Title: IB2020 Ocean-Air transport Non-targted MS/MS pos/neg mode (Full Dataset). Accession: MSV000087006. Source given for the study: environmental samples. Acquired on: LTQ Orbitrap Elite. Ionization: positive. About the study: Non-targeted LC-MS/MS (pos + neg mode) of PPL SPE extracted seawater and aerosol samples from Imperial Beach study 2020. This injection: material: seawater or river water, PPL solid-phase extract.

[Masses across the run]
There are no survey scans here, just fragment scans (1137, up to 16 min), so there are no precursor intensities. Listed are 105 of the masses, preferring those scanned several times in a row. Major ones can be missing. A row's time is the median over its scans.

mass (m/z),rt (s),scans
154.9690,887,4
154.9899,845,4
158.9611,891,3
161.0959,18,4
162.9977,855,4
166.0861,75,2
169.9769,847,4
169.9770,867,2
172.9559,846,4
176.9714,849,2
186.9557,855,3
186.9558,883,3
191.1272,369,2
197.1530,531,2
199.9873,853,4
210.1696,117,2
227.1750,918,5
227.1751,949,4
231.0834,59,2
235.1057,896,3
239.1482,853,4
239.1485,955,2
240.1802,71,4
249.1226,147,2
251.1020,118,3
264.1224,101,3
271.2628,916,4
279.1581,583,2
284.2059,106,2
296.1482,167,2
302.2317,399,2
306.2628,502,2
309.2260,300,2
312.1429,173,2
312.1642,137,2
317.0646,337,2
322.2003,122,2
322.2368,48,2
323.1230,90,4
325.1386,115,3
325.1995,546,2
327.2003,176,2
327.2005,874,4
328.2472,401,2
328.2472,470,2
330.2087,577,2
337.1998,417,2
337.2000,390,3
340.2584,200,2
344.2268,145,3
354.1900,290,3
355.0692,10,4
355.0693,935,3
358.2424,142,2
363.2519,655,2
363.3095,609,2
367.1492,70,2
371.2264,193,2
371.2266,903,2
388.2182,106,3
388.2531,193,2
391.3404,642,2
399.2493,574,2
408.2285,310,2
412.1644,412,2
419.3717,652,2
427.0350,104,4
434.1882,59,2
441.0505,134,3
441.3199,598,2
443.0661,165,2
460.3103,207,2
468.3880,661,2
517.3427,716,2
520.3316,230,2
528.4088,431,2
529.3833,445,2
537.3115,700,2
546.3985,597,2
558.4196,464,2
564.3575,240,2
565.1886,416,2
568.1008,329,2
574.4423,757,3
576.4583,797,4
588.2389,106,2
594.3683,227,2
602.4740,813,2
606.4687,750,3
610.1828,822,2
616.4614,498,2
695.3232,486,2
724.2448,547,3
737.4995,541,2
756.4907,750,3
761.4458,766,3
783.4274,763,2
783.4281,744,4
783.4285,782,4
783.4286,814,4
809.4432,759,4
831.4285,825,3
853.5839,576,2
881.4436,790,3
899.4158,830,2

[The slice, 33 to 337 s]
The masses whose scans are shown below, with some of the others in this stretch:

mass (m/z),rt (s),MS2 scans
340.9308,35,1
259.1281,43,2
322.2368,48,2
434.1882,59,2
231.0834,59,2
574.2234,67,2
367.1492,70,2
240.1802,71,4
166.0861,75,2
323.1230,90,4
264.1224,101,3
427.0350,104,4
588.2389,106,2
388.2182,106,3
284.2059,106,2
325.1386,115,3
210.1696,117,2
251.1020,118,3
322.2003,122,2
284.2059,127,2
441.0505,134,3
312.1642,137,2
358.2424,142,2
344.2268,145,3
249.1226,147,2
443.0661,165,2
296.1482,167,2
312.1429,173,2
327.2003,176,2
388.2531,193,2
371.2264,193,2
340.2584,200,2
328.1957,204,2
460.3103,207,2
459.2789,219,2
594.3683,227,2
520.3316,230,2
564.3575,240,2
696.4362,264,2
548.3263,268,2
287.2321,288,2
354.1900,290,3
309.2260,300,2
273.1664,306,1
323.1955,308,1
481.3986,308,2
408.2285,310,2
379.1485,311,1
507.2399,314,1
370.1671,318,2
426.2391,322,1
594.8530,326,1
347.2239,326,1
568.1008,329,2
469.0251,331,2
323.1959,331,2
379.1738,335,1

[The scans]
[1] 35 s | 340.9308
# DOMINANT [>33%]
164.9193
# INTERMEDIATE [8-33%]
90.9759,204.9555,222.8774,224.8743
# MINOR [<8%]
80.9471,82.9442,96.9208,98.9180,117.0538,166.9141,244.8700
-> Likely inorganic or metal-containing ion.

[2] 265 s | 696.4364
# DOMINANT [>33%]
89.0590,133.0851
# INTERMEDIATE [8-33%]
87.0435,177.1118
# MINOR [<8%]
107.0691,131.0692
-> Likely HO-PEG15-OH, OCCOCCOCCOCCOCCOCCOCCOCCOCCOCCOCCOCCOCCOCCOCCO (C30H62O16, [M+NH4]+).
Ranked candidates for C30H62O16 [M+NH4]+: 0.89 HO-PEG15-OH, OCCOCCOCCOCCOCCOCCOCCOCCOCCOCCOCCOCCOCCOCCOCCO; 0.11 something else
Fragment ions: 87.0435 C4H7O2+; 89.0590 C4H9O2+ from *CCOCCO; 107.0691 C4H11O3+ from *OCCOCCO; 131.0692 C6H11O3+; 133.0851 C6H13O3+ from *CCOCCOCCO; 177.1118 C8H17O4+ from *CCOCCOCCOCCO

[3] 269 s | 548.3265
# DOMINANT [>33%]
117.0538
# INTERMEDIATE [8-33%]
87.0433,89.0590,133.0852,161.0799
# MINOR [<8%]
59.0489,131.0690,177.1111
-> Likely COC(=O)COCCOCCOCCOCCOCCOCCOCCOCCOCCOCCO (C23H46O13, [M+NH4]+).
Ranked candidates for C23H46O13 [M+NH4]+: 0.73 COC(=O)COCCOCCOCCOCCOCCOCCOCCOCCOCCOCCO; 0.04 O=C(O)CCOCCOCCOCCOCCOCCOCCOCCOCCOCCOCCO; 0.23 something else
Fragment ions: 87.0433 C4H7O2+; 89.0590 C4H9O2+ from *CCOCCO; 117.0538 C5H9O3+; 133.0852 C6H13O3+ from *CCOCCOCCO; 161.0799 C7H13O4+; 177.1111 C8H17O4+ from *CCOCCOCCOCCO

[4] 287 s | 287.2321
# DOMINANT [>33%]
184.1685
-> Best ion formula, uncertain: C15H31N2O3+.
Ranked candidates for C15H30N2O3 [M+H]+: 0.49 carboxymethyl-dimethyl-[3-(octanoylamino)propyl]azanium, CCCCCCCC(=O)NCCC[N+](C)(C)CC(=O)[O-]; 0.51 something else
Fragment ions: 184.1685 C11H22NO+

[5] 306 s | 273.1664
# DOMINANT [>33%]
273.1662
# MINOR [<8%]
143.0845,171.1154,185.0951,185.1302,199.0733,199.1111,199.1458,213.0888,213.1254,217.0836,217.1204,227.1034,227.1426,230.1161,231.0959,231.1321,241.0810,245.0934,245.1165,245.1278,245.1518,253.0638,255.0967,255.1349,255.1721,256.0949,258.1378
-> The ion is C12H26NaO5+. Another ion of the same compound would help confirm this.

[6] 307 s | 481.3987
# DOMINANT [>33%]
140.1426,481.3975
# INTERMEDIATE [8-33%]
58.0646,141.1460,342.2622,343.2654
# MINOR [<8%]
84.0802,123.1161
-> Likely formula C28H52N2O4 ([M+H]+, ion C28H53N2O4+). Likely class: Fatty Acyls.
Fragment ions: 58.0646 C3H8N+; 123.1161 C9H15+; 140.1426 C9H18N+; 342.2622 C19H36NO4+; 481.3975 C28H53N2O4+ (precursor)

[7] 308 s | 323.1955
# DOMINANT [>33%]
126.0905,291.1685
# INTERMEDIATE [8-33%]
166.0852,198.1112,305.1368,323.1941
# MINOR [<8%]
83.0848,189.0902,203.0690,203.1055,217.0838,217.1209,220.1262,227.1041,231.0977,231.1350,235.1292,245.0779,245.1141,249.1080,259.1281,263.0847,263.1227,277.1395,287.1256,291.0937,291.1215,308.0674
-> The ion is C17H27N2O4+. A better scan would help confirm this.
Fragment ions: 83.0848 C6H11+; 126.0905 C7H12NO+; 166.0852 C9H12NO2+; 198.1112 C10H16NO3+; 217.1209 C14H17O2+; 291.1685 C16H23N2O3+; 323.1941 C17H27N2O4+ (precursor)

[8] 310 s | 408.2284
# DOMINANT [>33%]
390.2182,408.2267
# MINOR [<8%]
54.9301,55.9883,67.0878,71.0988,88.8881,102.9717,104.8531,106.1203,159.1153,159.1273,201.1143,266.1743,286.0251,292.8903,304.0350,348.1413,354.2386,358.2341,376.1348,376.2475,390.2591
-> Likely formula C23H34ClNO3 ([M+H]+, ion C23H35ClNO3+). A better scan would help confirm this.
Ranked candidates for C23H34ClNO3 [M+H]+: 0.08 Pinnarine, CC1=CCC2CCCC3(CCCC3C(C)C=CC(O)C=C(Cl)CCOC1=O)N2; 0.06 CCCCCC(O)c1ccc(N2CCC(Cl)C2CC=CCCCC(=O)O)cc1; 0.86 something else
Fragment ions: 266.1743 C15H24NO3+; 390.2182 C23H33ClNO2+; 408.2267 C23H35ClNO3+ (precursor)

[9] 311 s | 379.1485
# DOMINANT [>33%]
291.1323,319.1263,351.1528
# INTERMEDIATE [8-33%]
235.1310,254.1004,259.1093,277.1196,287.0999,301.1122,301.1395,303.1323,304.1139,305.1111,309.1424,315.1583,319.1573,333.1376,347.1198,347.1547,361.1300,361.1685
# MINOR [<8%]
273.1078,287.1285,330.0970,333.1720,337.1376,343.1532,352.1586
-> Precursor loses CO to 351.1528, C2H4O2 to 319.1263. Candidate ion formulas, none certain: C18H23N2O7+ 0.39. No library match.

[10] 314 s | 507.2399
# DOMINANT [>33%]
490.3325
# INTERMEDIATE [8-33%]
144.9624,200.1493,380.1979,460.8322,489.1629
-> The ion is C21H40NaO12+. Another ion of the same compound would help confirm this.

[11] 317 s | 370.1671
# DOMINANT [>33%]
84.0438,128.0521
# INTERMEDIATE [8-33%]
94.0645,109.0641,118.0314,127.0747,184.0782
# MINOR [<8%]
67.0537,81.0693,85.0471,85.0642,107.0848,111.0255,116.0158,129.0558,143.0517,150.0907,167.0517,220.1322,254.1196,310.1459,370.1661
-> Likely formula C18H27NO5S ([M+H]+, ion C18H28NO5S+).
Fragment ions: 67.0537 C5H7+; 84.0438 C4H6NO+; 94.0645 C6H8N+; 109.0641 C7H9O+; 116.0158 C4H6NOS+; 118.0314 C4H8NOS+; 127.0747 C7H11O2+; 128.0521 C6H10NS+; 184.0782 C9H14NOS+; 220.1322 C13H18NO2+; 254.1196 C13H20NO2S+; 310.1459 C16H24NO3S+; 370.1661 C18H28NO5S+ (precursor)

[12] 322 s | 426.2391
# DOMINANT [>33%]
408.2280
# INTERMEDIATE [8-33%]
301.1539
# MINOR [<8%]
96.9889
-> [M+H]+ of C23H36ClNO4; best candidate, uncertain: CC(=CCC1CCCC2(CCCC2C(C)C=CC(O)C=C(Cl)CCO)N1)C(=O)O.
Ranked candidates for C23H36ClNO4 [M+H]+: 0.55 CC(=CCC1CCCC2(CCCC2C(C)C=CC(O)C=C(Cl)CCO)N1)C(=O)O; 0.45 something else
Fragment ions: 301.1539 C16H26ClO3+; 408.2280 C23H35ClNO3+

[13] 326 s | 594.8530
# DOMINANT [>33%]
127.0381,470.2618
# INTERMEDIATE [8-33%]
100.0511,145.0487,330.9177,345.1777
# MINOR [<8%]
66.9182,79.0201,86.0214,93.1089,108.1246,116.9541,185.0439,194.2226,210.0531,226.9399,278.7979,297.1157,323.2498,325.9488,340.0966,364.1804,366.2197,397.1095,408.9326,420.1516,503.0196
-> Fragments with one fitting formula: 145.0487 C6H9O4+, 127.0381 C6H7O3+. Formula: undetermined. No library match.

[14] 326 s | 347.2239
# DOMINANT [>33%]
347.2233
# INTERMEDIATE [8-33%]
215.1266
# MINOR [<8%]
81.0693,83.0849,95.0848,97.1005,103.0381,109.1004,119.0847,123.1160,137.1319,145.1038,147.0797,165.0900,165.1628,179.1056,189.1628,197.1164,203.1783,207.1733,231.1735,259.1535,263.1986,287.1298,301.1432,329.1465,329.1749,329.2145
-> Fragments with one fitting formula: 165.1628 C12H21+, 137.1319 C10H17+, 123.1160 C9H15+, 119.0847 C9H11+, 109.1004 C8H13+, 103.0381 C4H7O3+, 97.1005 C7H13+, 95.0848 C7H11+, 83.0849 C6H11+, 81.0693 C6H9+. Candidate ion formulas, none certain: C18H35O4S+ 0.50. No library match.

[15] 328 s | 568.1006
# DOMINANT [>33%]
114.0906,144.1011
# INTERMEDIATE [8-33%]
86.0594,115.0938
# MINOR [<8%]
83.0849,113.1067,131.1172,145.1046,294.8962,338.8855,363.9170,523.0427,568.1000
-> Fragments with one fitting formula: 144.1011 C7H14NO2+, 114.0906 C6H12NO+, 86.0594 C4H8NO+, 83.0849 C6H11+. Formula: undetermined. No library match.

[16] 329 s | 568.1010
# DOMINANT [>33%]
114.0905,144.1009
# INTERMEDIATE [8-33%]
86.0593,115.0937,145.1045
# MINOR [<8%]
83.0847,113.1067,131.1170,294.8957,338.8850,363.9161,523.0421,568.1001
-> Fragments with one fitting formula: 144.1009 C7H14NO2+, 114.0905 C6H12NO+, 86.0593 C4H8NO+, 83.0847 C6H11+. Formula: undetermined. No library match.

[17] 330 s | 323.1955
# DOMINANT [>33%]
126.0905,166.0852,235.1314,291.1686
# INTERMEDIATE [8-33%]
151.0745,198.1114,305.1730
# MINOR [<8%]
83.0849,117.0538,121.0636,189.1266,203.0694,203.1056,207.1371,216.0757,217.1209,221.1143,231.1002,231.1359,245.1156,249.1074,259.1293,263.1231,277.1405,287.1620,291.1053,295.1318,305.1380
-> Best ion formula, uncertain: C17H27N2O4+.
Fragment ions: 83.0849 C6H11+; 117.0538 C5H9O3+; 121.0636 C8H9O+; 126.0905 C7H12NO+; 151.0745 C9H11O2+; 166.0852 C9H12NO2+; 189.1266 C13H17O+; 198.1114 C10H16NO3+; 203.1056 C13H15O2+; 217.1209 C14H17O2+; 231.1002 C14H15O3+; 235.1314 C14H19O3+; 245.1156 C15H17O3+; 291.1686 C16H23N2O3+

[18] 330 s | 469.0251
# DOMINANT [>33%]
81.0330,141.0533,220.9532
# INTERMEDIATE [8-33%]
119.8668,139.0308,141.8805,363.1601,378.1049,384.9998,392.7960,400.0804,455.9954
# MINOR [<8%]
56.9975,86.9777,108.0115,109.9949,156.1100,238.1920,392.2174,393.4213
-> Fragments with one fitting formula: 141.0533 C7H9O3+, 81.0330 C5H5O+. Formula: undetermined. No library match.

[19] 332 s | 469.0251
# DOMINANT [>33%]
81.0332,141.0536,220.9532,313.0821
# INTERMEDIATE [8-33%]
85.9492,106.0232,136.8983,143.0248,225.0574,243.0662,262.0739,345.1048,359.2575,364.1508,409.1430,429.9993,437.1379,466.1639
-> Fragments with one fitting formula: 141.0536 C7H9O3+, 81.0332 C5H5O+. Formula: undetermined. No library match.

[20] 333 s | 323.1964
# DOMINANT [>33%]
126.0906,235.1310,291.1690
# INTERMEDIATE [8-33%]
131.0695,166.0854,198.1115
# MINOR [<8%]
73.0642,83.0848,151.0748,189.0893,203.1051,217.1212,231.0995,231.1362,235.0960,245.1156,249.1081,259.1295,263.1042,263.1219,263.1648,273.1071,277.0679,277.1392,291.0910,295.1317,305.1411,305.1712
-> Best ion formula, uncertain: C17H27N2O4+.
Fragment ions: 73.0642 C4H9O+; 83.0848 C6H11+; 126.0906 C7H12NO+; 131.0695 C6H11O3+; 151.0748 C9H11O2+; 166.0854 C9H12NO2+; 198.1115 C10H16NO3+; 203.1051 C13H15O2+; 217.1212 C14H17O2+; 231.0995 C14H15O3+; 231.1362 C15H19O2+; 235.1310 C14H19O3+; 245.1156 C15H17O3+; 291.1690 C16H23N2O3+

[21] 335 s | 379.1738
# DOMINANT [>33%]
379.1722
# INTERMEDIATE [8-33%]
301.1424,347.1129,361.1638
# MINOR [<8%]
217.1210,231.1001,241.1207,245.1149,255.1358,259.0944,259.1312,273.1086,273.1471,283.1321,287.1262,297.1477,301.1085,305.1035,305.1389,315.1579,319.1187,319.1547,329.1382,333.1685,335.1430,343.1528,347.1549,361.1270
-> Likely formula C20H26O7 ([M+H]+, ion C20H27O7+).

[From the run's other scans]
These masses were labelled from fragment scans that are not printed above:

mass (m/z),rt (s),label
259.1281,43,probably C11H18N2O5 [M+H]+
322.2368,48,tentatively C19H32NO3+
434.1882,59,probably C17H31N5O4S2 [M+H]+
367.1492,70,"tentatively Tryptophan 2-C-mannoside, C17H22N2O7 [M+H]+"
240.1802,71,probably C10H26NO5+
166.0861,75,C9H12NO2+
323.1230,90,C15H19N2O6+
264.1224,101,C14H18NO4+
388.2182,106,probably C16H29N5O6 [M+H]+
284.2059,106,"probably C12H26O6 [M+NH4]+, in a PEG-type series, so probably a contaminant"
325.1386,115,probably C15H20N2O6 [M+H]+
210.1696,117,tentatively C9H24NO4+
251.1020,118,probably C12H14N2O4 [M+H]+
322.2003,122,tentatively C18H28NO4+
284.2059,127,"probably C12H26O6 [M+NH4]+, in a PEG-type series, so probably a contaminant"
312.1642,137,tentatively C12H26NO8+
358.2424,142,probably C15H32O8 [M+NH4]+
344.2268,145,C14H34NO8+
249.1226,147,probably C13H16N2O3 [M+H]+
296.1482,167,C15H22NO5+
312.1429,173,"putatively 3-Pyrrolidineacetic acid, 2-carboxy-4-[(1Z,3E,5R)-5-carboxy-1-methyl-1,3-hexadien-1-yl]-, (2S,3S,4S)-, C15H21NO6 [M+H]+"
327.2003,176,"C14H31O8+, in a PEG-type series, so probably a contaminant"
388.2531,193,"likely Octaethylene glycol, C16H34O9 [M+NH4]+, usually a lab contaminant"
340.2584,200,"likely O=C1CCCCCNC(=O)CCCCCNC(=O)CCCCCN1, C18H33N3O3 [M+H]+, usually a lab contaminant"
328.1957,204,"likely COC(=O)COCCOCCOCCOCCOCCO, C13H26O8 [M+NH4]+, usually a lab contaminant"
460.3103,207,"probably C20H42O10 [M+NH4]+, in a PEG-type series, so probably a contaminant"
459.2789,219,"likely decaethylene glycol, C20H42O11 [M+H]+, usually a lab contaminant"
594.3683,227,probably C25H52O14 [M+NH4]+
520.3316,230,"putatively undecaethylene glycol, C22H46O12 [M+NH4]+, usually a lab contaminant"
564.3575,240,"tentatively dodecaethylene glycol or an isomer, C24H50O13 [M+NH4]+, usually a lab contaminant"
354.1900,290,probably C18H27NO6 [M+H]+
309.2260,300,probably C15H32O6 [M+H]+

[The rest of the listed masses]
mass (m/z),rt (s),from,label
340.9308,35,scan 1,probably an inorganic or metal-containing ion
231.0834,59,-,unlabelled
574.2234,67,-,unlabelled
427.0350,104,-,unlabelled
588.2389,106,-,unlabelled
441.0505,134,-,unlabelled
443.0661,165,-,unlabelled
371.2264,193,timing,"probably [M+H]+ of the molecule that gives 388.2531 (likely Octaethylene glycol), usually a lab contaminant"
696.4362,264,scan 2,"likely HO-PEG15-OH, C30H62O16 [M+NH4]+, usually a lab contaminant"
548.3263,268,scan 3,"likely COC(=O)COCCOCCOCCOCCOCCOCCOCCOCCOCCOCCO, C23H46O13 [M+NH4]+, usually a lab contaminant"
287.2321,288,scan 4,tentatively C15H31N2O3+
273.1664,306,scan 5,probably C12H26NaO5+
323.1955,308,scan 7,probably C17H27N2O4+
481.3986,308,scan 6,probably C28H52N2O4 [M+H]+
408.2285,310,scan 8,probably C23H34ClNO3 [M+H]+
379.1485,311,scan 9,unlabelled
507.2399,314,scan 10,probably C21H40NaO12+
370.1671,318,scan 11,probably C18H27NO5S [M+H]+
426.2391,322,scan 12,"tentatively CC(=CCC1CCCC2(CCCC2C(C)C=CC(O)C=C(Cl)CCO)N1)C(=O)O, C23H36ClNO4 [M+H]+"
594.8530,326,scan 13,unlabelled
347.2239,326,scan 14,unlabelled
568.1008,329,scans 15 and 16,unlabelled
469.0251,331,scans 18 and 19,unlabelled
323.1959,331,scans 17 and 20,tentatively C17H27N2O4+
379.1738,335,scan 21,probably C20H26O7 [M+H]+

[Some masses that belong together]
- At 193 s, 2 masses probably come from one molecule, likely Octaethylene glycol (C16H34O9), usually a lab contaminant: 388.2531 [M+NH4]+ and 371.2264 [M+H]+.